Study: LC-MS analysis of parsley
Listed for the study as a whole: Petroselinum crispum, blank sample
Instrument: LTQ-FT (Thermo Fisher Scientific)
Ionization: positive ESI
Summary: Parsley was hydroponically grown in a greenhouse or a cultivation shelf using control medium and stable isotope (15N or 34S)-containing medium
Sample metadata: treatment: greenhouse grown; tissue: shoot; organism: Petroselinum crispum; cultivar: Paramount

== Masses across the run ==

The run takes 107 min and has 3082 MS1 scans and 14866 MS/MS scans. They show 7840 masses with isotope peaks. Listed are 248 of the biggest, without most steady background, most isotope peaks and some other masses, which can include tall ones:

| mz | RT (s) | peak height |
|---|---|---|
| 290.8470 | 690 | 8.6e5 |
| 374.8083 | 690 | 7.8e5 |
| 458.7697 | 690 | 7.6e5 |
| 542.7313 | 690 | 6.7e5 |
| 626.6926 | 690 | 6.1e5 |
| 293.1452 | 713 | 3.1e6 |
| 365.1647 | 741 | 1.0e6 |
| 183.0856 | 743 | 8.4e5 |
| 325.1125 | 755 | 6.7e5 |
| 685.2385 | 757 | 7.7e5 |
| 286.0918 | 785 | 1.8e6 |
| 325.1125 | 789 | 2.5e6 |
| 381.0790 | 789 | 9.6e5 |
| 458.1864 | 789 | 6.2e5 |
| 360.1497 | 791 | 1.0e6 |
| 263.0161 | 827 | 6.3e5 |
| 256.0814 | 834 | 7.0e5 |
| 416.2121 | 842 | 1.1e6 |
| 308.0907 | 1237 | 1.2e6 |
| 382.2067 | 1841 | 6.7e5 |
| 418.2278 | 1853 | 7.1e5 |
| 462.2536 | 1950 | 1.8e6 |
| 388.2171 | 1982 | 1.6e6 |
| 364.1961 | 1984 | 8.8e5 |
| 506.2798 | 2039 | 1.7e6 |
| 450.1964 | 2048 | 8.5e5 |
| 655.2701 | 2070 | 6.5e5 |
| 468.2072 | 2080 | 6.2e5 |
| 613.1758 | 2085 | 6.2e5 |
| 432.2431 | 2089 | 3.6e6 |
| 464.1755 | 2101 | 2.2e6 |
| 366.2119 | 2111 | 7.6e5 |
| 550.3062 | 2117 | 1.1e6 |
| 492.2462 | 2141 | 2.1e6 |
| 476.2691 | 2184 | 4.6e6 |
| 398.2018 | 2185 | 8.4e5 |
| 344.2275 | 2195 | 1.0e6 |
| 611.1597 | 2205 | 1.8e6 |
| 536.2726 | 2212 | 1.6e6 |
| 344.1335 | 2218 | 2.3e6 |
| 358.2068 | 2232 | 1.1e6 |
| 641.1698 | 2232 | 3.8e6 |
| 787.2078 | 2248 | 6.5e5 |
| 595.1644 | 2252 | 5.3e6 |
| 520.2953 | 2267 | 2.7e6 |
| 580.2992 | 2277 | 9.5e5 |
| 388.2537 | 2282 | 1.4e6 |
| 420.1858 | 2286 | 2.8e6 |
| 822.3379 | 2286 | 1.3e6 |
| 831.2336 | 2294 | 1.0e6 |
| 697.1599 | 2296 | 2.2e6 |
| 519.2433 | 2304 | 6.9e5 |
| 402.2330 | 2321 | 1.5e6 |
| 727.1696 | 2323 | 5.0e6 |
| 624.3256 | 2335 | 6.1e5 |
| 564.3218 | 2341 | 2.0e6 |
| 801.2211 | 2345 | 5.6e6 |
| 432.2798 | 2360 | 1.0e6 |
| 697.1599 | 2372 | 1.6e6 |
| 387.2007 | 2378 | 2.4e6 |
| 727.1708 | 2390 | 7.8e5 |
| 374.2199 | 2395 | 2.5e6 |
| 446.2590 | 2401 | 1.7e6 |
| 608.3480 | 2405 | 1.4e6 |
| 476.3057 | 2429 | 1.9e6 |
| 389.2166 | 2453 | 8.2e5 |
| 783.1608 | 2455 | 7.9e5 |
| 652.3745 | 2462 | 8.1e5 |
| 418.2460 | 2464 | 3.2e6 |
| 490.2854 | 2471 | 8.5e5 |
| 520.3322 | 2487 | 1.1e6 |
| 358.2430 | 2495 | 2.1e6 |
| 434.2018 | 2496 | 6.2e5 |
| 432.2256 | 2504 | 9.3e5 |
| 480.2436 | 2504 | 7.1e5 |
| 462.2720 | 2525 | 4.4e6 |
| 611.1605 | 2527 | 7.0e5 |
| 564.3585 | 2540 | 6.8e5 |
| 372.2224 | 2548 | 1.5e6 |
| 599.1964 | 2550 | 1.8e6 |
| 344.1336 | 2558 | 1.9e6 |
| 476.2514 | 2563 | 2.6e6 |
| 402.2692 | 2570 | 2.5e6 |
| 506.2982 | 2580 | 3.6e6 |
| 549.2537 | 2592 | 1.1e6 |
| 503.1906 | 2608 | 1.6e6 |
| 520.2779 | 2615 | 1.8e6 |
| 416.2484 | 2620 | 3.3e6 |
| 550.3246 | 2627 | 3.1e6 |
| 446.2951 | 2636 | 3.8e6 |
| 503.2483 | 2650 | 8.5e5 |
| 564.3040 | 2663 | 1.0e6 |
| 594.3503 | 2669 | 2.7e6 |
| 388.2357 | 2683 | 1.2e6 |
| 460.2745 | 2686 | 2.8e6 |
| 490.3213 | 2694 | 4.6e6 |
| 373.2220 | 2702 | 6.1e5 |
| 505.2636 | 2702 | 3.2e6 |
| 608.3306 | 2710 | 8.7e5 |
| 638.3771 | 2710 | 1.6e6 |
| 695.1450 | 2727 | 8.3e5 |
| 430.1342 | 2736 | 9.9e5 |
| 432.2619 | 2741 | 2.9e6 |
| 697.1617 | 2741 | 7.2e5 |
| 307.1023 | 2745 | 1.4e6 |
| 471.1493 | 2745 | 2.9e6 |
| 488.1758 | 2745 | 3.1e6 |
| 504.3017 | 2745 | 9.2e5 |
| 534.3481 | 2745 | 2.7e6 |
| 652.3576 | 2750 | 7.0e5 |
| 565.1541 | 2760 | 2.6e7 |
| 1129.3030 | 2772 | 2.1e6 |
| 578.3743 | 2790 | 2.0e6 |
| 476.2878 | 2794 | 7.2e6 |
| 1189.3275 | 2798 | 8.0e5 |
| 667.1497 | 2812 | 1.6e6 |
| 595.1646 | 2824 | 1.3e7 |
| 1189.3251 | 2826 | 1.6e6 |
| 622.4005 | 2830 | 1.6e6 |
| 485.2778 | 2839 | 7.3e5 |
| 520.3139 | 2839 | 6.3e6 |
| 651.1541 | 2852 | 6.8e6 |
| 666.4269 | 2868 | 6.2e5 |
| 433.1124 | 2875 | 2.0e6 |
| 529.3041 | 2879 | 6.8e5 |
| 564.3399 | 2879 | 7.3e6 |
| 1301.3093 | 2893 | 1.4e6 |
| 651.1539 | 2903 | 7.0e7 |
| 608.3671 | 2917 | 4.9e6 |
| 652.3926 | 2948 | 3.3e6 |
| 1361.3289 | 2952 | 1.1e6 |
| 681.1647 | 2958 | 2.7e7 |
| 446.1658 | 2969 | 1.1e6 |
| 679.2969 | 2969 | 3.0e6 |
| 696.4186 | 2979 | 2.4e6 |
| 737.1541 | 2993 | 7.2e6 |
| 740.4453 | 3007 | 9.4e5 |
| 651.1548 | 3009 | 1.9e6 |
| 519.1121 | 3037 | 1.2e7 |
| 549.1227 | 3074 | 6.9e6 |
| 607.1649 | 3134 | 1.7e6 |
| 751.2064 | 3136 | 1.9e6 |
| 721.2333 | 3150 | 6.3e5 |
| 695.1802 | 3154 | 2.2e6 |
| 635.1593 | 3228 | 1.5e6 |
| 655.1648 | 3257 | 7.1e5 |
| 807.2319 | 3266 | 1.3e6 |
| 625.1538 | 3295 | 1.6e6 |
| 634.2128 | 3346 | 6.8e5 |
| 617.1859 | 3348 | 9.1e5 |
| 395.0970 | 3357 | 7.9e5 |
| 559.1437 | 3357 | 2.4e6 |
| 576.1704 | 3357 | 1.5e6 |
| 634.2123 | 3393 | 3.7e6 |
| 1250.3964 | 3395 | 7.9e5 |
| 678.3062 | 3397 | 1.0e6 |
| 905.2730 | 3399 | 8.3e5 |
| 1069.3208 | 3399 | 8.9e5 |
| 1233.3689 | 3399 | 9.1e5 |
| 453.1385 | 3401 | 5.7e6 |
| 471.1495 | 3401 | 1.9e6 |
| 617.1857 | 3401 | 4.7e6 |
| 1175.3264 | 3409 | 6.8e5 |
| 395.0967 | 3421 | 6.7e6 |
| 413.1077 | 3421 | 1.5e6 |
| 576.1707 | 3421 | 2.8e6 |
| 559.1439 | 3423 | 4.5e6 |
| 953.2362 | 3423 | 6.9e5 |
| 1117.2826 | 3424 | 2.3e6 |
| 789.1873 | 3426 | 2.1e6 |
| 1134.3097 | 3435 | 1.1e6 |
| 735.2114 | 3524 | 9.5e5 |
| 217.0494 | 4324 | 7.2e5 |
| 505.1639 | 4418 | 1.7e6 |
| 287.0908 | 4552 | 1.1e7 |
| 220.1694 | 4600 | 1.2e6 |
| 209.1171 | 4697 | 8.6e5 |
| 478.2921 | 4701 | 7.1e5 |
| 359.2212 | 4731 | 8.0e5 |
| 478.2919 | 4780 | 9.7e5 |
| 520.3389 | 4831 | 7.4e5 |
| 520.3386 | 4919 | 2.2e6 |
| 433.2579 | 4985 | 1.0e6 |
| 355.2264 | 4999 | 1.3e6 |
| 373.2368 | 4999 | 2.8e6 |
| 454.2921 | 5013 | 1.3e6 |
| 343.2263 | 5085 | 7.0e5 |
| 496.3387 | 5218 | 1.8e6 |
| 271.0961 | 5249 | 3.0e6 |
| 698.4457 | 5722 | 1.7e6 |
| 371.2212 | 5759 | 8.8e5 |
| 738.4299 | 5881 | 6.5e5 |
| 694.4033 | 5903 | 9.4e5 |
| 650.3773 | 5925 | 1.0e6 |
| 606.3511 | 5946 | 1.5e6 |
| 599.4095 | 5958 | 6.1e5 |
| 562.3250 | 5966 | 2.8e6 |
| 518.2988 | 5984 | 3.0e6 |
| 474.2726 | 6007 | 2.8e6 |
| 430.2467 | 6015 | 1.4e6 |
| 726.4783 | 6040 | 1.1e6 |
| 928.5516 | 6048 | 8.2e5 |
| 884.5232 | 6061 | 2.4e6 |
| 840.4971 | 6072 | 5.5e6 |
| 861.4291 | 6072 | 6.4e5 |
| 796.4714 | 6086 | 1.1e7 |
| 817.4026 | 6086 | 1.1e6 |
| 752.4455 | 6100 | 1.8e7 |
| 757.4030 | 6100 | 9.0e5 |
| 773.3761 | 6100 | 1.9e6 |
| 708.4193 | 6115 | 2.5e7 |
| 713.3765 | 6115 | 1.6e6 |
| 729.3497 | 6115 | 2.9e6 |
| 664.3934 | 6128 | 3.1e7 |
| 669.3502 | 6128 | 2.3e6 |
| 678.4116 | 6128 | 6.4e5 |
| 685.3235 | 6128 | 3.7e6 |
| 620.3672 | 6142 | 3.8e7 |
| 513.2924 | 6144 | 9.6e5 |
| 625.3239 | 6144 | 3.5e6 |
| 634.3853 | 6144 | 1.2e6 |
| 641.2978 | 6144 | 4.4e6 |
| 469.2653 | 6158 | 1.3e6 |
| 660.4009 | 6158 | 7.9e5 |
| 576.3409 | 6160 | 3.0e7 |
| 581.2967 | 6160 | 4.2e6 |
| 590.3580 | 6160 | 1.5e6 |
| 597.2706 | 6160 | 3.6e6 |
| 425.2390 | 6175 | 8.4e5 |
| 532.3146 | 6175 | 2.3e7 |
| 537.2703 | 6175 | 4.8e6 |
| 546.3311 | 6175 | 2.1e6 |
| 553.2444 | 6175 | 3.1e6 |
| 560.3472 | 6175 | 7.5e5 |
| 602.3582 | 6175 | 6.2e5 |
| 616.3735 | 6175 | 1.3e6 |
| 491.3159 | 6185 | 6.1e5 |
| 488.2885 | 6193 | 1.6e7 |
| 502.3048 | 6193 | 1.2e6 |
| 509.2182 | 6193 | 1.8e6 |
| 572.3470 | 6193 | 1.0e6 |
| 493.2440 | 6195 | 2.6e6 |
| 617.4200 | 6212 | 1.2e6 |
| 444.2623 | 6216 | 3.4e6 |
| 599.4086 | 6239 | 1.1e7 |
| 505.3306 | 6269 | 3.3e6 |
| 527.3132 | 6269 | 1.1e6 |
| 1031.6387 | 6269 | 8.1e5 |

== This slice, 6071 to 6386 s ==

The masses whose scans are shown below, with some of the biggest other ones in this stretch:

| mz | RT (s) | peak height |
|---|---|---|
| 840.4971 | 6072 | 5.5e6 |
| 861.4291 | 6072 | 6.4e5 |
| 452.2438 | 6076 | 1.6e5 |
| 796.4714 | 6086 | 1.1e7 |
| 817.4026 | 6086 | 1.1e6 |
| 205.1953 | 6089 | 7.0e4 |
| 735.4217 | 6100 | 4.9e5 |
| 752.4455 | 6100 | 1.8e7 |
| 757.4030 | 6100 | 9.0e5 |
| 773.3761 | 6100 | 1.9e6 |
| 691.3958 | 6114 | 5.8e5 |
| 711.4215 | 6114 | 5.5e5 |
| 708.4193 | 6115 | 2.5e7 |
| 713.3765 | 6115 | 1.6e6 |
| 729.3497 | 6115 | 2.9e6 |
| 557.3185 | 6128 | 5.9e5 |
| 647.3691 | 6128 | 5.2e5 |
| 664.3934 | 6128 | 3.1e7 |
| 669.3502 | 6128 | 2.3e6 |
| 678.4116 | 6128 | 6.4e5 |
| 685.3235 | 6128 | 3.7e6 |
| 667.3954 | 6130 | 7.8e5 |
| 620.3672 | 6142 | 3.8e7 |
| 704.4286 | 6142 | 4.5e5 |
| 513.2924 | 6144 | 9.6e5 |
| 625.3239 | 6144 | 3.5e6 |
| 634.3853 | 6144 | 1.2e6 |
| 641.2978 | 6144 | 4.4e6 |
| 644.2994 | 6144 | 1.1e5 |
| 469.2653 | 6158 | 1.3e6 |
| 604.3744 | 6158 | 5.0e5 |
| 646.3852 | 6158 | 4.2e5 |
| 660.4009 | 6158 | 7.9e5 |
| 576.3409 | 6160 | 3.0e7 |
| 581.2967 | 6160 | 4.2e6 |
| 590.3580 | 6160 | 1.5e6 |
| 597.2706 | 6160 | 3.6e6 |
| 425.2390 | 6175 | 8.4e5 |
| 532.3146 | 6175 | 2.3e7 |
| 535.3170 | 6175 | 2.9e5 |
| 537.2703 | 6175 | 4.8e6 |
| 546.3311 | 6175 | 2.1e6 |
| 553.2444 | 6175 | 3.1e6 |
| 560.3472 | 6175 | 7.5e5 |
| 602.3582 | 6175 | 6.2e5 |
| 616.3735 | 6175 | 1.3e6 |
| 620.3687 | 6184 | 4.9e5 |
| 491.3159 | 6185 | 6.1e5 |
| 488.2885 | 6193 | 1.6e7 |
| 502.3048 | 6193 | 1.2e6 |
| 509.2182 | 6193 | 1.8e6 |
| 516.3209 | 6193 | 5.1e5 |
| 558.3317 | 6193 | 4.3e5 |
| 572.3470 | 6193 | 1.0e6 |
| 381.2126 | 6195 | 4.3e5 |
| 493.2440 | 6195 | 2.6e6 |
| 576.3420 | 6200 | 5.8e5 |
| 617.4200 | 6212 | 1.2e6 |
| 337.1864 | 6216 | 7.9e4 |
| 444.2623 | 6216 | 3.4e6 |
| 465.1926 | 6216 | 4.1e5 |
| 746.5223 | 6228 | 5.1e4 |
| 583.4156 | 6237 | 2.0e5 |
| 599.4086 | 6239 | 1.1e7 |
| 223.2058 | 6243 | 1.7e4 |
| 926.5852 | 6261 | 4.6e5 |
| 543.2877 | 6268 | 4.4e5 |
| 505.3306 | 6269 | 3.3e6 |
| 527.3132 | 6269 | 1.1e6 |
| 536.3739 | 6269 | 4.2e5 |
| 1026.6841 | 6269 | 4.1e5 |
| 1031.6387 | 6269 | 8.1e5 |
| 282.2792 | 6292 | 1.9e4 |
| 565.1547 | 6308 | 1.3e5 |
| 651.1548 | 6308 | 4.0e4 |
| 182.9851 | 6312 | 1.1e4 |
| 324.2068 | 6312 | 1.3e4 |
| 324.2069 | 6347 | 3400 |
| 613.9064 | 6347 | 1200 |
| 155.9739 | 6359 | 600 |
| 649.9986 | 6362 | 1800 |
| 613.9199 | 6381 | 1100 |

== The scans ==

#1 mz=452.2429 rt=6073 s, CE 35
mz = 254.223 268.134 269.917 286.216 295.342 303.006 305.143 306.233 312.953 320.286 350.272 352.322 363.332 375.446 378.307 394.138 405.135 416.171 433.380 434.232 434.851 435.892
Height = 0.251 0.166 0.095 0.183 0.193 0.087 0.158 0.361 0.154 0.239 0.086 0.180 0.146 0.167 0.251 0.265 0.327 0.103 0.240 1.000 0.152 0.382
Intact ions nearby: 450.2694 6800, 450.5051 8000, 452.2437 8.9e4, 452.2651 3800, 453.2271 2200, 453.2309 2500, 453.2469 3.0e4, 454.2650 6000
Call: Tentative composition C27H34NO5+. Some main peaks are unassigned, so the spectrum may be mixed.

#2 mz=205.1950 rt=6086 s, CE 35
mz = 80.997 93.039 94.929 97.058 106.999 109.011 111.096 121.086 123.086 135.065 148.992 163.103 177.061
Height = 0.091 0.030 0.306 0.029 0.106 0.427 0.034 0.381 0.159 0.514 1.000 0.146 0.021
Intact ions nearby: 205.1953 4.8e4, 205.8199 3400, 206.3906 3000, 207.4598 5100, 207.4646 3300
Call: No annotation.

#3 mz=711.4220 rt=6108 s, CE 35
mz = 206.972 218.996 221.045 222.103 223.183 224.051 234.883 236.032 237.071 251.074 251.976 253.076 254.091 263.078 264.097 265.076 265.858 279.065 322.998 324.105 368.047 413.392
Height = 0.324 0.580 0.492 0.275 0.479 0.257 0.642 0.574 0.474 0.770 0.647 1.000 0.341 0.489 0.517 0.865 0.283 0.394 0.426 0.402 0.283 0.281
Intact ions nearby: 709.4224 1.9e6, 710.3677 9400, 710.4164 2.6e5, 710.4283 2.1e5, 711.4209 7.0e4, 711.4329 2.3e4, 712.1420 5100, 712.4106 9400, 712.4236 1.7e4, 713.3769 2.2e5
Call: Tentative formulas, best first: C32H65N4O9P2+ 0.17.

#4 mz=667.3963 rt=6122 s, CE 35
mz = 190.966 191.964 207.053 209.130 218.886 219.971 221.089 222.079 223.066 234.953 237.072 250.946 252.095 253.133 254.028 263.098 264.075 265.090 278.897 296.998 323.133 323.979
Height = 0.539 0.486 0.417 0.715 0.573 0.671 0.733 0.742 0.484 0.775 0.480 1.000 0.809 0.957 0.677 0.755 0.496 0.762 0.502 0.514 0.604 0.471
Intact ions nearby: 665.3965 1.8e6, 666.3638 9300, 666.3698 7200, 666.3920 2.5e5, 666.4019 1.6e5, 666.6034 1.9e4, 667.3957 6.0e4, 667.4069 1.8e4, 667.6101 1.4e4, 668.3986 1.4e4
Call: Tentative formulas, best first: C30H61N4O8P2+ 0.12.

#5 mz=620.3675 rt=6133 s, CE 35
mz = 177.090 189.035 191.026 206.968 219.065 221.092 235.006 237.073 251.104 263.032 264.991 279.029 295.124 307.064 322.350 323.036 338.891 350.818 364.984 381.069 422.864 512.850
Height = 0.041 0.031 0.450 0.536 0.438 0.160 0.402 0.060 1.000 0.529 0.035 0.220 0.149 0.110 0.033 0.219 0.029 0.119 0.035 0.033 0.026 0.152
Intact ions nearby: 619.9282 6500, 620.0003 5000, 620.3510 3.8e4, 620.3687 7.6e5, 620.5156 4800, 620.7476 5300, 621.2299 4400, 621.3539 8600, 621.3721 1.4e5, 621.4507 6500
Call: Tentative formulas, best first: C29H55N3O9P+ 0.30.

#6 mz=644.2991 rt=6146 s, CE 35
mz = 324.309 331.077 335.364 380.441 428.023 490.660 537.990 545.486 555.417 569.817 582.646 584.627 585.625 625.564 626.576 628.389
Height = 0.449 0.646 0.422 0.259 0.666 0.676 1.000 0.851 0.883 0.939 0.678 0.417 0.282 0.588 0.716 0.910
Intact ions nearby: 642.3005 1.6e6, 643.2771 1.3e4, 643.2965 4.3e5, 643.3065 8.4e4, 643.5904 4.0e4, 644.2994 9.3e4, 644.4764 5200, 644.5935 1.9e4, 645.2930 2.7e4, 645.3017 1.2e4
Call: Tentative composition C33H46N3O8S+. Some main peaks are unassigned, so the spectrum may be mixed.

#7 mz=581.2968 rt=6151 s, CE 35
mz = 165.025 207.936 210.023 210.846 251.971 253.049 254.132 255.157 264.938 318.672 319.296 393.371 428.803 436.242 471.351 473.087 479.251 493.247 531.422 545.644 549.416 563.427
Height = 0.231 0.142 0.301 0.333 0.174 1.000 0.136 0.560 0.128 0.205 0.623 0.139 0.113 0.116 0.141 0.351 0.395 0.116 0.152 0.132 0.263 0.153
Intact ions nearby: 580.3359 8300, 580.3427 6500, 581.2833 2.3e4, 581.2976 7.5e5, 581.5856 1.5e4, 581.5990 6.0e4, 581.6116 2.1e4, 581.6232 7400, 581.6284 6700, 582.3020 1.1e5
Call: Tentative formulas, best first: C25H50N4O5PS2+ 0.13.

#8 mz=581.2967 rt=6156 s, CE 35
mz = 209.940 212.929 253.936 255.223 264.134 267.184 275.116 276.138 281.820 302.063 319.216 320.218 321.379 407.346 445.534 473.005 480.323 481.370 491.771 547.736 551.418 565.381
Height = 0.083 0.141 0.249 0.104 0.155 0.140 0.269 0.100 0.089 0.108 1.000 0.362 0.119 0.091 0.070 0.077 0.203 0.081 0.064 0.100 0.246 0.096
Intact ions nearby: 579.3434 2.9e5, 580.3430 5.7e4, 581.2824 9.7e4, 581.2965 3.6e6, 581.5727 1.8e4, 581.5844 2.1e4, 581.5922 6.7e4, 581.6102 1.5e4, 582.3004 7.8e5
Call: Tentative formulas, best first: C25H50N4O5PS2+ 0.14.

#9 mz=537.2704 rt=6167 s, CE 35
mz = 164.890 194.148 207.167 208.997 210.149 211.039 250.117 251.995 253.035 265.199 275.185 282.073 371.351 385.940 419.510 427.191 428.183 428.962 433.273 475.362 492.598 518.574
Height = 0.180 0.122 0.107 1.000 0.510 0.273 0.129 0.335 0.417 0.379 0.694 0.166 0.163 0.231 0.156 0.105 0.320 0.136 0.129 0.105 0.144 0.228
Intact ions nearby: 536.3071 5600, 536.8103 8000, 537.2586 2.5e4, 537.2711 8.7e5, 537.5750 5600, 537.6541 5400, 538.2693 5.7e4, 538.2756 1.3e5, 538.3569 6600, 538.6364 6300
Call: Not annotated.

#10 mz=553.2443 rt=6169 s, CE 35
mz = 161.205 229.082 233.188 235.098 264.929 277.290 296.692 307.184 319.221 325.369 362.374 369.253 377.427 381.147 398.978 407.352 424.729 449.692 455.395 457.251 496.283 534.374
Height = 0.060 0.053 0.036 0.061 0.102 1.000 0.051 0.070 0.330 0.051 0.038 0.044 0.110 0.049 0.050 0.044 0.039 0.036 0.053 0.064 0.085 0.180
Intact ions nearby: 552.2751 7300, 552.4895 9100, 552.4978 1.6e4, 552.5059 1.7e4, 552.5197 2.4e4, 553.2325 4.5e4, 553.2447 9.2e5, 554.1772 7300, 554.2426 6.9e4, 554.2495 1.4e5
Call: Tentative formulas, best first: C26H42N4O3PS2+ 0.19.

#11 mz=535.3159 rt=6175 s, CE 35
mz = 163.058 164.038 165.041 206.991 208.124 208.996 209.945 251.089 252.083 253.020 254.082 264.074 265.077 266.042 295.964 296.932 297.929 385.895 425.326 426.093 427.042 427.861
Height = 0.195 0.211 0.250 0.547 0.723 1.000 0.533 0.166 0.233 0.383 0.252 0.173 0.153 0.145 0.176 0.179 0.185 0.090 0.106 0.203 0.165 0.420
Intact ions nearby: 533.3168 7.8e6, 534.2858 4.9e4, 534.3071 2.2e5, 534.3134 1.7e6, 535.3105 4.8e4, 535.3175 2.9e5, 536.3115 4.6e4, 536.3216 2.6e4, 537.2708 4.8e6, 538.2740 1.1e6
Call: Tentative formulas, best first: C24H47N4O7S+ 0.44.

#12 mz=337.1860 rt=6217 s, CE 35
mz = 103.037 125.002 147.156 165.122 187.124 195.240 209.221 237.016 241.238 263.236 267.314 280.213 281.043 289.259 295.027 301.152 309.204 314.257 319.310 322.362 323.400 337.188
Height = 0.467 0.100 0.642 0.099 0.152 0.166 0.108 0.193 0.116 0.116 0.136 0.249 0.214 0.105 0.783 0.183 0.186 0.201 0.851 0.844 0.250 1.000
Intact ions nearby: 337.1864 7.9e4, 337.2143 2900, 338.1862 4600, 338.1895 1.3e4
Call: No annotation.

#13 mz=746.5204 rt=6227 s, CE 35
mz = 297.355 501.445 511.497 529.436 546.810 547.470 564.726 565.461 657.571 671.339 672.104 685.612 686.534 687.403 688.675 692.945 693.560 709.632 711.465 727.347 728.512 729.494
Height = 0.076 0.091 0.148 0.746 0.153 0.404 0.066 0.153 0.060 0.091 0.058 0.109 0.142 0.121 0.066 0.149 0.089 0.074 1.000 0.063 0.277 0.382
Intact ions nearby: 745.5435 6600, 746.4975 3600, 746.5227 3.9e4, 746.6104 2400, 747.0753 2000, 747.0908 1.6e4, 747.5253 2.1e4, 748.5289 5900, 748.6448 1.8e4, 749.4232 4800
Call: Losses from the precursor: NH3 to 729.494, H2O to 728.512.

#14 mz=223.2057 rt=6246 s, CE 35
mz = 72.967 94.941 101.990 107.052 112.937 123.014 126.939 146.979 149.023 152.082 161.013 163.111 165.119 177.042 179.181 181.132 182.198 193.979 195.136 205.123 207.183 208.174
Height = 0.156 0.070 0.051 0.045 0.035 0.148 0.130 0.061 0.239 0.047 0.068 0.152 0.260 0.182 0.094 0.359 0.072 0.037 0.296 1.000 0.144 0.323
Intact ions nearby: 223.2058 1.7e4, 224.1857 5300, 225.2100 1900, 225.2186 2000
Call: Tentative composition C15H27O+. This scan alone may not settle the call. Some main peaks are unassigned, so the spectrum may be mixed.

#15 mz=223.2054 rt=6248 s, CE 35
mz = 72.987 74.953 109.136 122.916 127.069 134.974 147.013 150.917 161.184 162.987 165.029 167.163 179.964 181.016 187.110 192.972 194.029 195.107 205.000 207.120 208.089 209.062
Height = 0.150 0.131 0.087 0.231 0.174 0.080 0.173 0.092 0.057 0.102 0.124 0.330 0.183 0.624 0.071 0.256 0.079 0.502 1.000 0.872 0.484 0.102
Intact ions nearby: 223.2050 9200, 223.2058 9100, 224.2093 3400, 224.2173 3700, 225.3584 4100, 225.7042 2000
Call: Tentative composition C15H27O+. This scan alone may not settle the call. Some main peaks are unassigned, so the spectrum may be mixed.

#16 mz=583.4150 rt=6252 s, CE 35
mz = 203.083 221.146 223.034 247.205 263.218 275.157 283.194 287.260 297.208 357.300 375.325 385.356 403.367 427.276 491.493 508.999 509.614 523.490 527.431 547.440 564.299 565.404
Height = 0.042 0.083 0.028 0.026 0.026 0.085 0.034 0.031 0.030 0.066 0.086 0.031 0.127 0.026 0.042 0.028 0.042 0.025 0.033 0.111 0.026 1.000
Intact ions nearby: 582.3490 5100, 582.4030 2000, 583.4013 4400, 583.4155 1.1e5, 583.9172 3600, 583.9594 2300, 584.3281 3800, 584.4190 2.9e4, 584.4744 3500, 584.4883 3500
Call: Losses from the precursor: H2O to 565.404, HCl to 547.440.

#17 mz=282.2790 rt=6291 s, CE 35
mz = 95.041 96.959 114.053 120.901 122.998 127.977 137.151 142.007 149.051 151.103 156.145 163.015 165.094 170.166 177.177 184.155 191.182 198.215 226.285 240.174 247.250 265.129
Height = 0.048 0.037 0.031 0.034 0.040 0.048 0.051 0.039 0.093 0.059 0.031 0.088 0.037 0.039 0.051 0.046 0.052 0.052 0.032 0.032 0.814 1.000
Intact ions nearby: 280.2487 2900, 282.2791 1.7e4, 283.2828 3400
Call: Tentative composition C18H36NO+. Some main peaks are unassigned, so the spectrum may be mixed.

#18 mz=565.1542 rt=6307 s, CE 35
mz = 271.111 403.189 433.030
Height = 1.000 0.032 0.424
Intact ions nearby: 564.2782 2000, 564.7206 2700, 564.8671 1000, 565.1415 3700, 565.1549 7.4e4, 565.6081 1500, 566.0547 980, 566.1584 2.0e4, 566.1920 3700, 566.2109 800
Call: Tentative composition C26H29O14+. This scan alone may not settle the call.
Annotated peaks: 271.111 C20H15O+

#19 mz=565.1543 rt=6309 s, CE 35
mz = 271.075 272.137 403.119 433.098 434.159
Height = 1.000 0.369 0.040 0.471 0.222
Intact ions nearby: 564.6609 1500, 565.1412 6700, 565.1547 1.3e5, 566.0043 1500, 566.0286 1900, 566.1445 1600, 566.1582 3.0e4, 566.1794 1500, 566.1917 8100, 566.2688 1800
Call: Tentative composition C26H29O14+. This scan alone may not settle the call.
Annotated peaks: 271.075 C19H11O2+; 403.119 C24H19O6+; 433.098 C17H21O13+; 434.159 C22H26O9+•

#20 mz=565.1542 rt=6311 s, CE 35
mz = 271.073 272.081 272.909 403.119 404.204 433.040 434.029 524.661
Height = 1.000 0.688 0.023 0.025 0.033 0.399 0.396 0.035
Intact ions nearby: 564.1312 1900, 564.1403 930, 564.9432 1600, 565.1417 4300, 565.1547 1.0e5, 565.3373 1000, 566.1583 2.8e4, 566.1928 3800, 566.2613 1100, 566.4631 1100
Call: Tentative composition C26H29O14+. This scan alone may not settle the call.

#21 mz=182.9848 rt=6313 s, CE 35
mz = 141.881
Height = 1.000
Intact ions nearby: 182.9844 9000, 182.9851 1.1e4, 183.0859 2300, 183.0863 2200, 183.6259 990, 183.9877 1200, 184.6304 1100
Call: Likely inorganic or metal-containing ion. The spectrum may be mixed.

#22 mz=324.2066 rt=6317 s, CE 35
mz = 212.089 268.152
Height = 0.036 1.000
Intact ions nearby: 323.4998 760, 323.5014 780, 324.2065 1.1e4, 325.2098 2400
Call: Tentative composition C20H26N3O+. This scan alone may not settle the call. Some main peaks are unassigned, so the spectrum may be mixed.

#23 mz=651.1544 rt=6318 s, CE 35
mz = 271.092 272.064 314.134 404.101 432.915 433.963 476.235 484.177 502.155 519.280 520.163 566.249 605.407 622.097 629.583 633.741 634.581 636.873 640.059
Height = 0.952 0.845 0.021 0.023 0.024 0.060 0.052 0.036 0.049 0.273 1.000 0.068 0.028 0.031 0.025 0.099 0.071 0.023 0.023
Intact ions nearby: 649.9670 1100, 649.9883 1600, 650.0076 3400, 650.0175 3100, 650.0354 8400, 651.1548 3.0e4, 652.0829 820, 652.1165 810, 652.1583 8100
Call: Tentative formulas, best first: C23H32N4O16P+ 0.11.

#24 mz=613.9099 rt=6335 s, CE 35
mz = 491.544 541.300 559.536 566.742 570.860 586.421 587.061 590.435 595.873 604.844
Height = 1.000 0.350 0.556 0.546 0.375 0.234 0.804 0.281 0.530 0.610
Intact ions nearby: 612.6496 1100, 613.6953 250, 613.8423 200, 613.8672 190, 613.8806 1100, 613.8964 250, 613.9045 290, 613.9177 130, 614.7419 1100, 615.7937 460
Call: Likely inorganic or metal-containing ion. The spectrum may be mixed.

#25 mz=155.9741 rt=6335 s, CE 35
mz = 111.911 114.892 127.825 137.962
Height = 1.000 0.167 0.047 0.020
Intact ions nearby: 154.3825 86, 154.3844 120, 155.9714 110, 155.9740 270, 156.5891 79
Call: Likely inorganic or metal-containing ion.

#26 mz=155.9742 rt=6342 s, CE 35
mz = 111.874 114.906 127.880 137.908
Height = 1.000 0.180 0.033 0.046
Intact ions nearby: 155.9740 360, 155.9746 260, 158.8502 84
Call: Likely inorganic or metal-containing ion.

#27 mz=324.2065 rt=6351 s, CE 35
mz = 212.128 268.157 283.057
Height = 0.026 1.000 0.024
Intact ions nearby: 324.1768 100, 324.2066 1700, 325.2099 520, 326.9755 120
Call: Tentative composition C20H26N3O+.
Annotated peaks: 268.157 C17H20N2O+•

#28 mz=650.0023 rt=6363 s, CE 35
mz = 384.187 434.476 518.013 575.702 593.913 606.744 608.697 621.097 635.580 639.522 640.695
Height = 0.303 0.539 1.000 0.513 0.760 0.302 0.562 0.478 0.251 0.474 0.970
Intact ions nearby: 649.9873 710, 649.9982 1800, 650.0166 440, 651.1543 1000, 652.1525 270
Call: Likely inorganic or metal-containing ion.

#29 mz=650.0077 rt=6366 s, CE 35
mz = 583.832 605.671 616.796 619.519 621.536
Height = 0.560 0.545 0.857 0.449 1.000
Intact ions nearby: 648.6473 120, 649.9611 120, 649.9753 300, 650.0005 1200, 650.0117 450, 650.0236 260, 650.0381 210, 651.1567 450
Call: Likely inorganic or metal-containing ion. The spectrum may be mixed.

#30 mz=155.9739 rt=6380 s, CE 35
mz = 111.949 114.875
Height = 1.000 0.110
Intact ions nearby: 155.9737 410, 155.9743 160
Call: Likely inorganic or metal-containing ion.

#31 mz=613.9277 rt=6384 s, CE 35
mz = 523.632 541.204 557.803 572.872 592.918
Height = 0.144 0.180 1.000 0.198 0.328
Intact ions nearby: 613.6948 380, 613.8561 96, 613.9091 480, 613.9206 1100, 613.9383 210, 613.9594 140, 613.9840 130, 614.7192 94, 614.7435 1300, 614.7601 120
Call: Likely inorganic or metal-containing ion.

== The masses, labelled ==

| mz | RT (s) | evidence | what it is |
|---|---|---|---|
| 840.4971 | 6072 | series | likely a PEG-type polymer or detergent, in a series 44.026 Da apart in neutral mass |
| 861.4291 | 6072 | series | likely a PEG-type polymer or detergent, in a series 44.026 Da apart in neutral mass |
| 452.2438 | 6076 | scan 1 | tentatively C27H34NO5+ (the spectrum may be mixed) |
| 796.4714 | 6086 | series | likely a PEG-type polymer or detergent, in a series 44.026 Da apart in neutral mass |
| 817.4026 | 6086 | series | likely a PEG-type polymer or detergent, in a series 44.026 Da apart in neutral mass |
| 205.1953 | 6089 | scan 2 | no label |
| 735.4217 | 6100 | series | likely a PEG-type polymer or detergent, in a series 44.026 Da apart in neutral mass |
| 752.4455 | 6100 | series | likely a PEG-type polymer or detergent, in a series 44.026 Da apart in neutral mass |
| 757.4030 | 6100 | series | likely a PEG-type polymer or detergent, in a series 44.026 Da apart in neutral mass |
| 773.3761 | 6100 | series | likely a PEG-type polymer or detergent, in a series 44.026 Da apart in neutral mass |
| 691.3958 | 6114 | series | likely a PEG-type polymer or detergent, in a series 44.026 Da apart in neutral mass |
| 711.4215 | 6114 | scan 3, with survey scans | probably an isotope peak of 708.4193 |
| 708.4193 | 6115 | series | likely a PEG-type polymer or detergent, in a series 44.026 Da apart in neutral mass |
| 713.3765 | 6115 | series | likely a PEG-type polymer or detergent, in a series 44.026 Da apart in neutral mass |
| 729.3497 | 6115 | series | likely a PEG-type polymer or detergent, in a series 44.026 Da apart in neutral mass |
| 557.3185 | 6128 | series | likely a PEG-type polymer or detergent, in a series 44.026 Da apart in neutral mass |
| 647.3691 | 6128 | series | likely a PEG-type polymer or detergent, in a series 44.026 Da apart in neutral mass |
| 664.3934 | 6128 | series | likely a PEG-type polymer or detergent, in a series 44.026 Da apart in neutral mass |
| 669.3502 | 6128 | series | likely a PEG-type polymer or detergent, in a series 44.026 Da apart in neutral mass |
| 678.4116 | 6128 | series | likely a PEG-type polymer or detergent, in a series 44.026 Da apart in neutral mass |
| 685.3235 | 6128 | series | likely a PEG-type polymer or detergent, in a series 44.026 Da apart in neutral mass |
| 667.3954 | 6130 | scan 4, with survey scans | probably an isotope peak of 664.3934 |
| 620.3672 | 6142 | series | likely a PEG-type polymer or detergent, in a series 44.026 Da apart in neutral mass |
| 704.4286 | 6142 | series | likely a PEG-type polymer or detergent, in a series 44.026 Da apart in neutral mass |
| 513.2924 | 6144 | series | likely a PEG-type polymer or detergent, in a series 44.026 Da apart in neutral mass |
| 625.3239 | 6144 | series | likely a PEG-type polymer or detergent, in a series 44.026 Da apart in neutral mass |
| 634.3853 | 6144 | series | likely a PEG-type polymer or detergent, in a series 44.026 Da apart in neutral mass |
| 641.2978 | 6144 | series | likely a PEG-type polymer or detergent, in a series 44.026 Da apart in neutral mass |
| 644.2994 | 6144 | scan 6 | tentatively C33H46N3O8S+ (the spectrum may be mixed) |
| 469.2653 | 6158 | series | likely a PEG-type polymer or detergent, in a series 44.026 Da apart in neutral mass |
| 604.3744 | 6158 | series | likely a PEG-type polymer or detergent, in a series 44.026 Da apart in neutral mass |
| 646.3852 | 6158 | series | likely a PEG-type polymer or detergent, in a series 44.026 Da apart in neutral mass |
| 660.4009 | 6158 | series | likely a PEG-type polymer or detergent, in a series 44.026 Da apart in neutral mass |
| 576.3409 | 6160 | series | likely a PEG-type polymer or detergent, in a series 44.026 Da apart in neutral mass |
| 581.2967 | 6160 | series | likely a PEG-type polymer or detergent, in a series 44.026 Da apart in neutral mass |
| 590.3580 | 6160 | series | likely a PEG-type polymer or detergent, in a series 44.026 Da apart in neutral mass |
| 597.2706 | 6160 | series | likely a PEG-type polymer or detergent, in a series 44.026 Da apart in neutral mass |
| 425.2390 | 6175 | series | likely a PEG-type polymer or detergent, in a series 44.026 Da apart in neutral mass |
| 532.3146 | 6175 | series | likely a PEG-type polymer or detergent, in a series 44.026 Da apart in neutral mass |
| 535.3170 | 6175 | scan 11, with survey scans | probably an isotope peak of 532.3146 |
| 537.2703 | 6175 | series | likely a PEG-type polymer or detergent, in a series 44.026 Da apart in neutral mass |
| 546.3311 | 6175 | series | likely a PEG-type polymer or detergent, in a series 44.026 Da apart in neutral mass |
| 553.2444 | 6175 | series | likely a PEG-type polymer or detergent, in a series 44.026 Da apart in neutral mass |
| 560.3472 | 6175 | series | likely a PEG-type polymer or detergent, in a series 44.026 Da apart in neutral mass |
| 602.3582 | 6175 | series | likely a PEG-type polymer or detergent, in a series 44.026 Da apart in neutral mass |
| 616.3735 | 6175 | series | likely a PEG-type polymer or detergent, in a series 44.026 Da apart in neutral mass |
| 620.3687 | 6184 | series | likely a PEG-type polymer or detergent, in a series 44.026 Da apart in neutral mass |
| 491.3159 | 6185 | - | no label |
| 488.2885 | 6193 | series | likely a PEG-type polymer or detergent, in a series 44.026 Da apart in neutral mass |
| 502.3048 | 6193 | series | likely a PEG-type polymer or detergent, in a series 44.026 Da apart in neutral mass |
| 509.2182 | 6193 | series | likely a PEG-type polymer or detergent, in a series 44.026 Da apart in neutral mass |
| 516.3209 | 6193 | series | likely a PEG-type polymer or detergent, in a series 44.026 Da apart in neutral mass |
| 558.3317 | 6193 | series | likely a PEG-type polymer or detergent, in a series 44.026 Da apart in neutral mass |
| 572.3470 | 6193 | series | likely a PEG-type polymer or detergent, in a series 44.026 Da apart in neutral mass |
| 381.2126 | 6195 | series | likely a PEG-type polymer or detergent, in a series 44.026 Da apart in neutral mass |
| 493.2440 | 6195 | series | likely a PEG-type polymer or detergent, in a series 44.026 Da apart in neutral mass |
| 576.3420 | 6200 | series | likely a PEG-type polymer or detergent, in a series 44.026 Da apart in neutral mass |
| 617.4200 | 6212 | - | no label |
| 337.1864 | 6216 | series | likely a PEG-type polymer or detergent, in a series 44.026 Da apart in neutral mass |
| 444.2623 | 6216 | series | likely a PEG-type polymer or detergent, in a series 44.026 Da apart in neutral mass |
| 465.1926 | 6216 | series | likely a PEG-type polymer or detergent, in a series 44.026 Da apart in neutral mass |
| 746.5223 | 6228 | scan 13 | no label |
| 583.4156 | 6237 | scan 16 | no label |
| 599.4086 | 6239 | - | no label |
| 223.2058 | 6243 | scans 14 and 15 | tentatively C15H27O+ (the spectrum may be mixed) |
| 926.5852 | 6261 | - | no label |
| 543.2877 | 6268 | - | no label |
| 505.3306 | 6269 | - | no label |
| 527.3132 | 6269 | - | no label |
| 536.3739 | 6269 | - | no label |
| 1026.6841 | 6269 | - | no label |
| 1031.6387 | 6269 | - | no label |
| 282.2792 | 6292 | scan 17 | tentatively C18H36NO+ (the spectrum may be mixed) |
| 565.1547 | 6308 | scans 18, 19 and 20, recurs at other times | tentatively C26H29O14+ (perhaps background, or a peak's tail) |
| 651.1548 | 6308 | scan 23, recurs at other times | no label (perhaps background, or a peak's tail) |
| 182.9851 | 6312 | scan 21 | probably an inorganic or metal-containing ion |
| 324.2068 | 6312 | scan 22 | tentatively C20H26N3O+ (the spectrum may be mixed) |
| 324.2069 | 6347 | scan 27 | tentatively C20H26N3O+ |
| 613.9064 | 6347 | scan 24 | probably an inorganic or metal-containing ion |
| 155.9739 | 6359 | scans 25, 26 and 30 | probably an inorganic or metal-containing ion |
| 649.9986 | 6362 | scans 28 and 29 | probably an inorganic or metal-containing ion |
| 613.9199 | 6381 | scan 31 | probably an inorganic or metal-containing ion |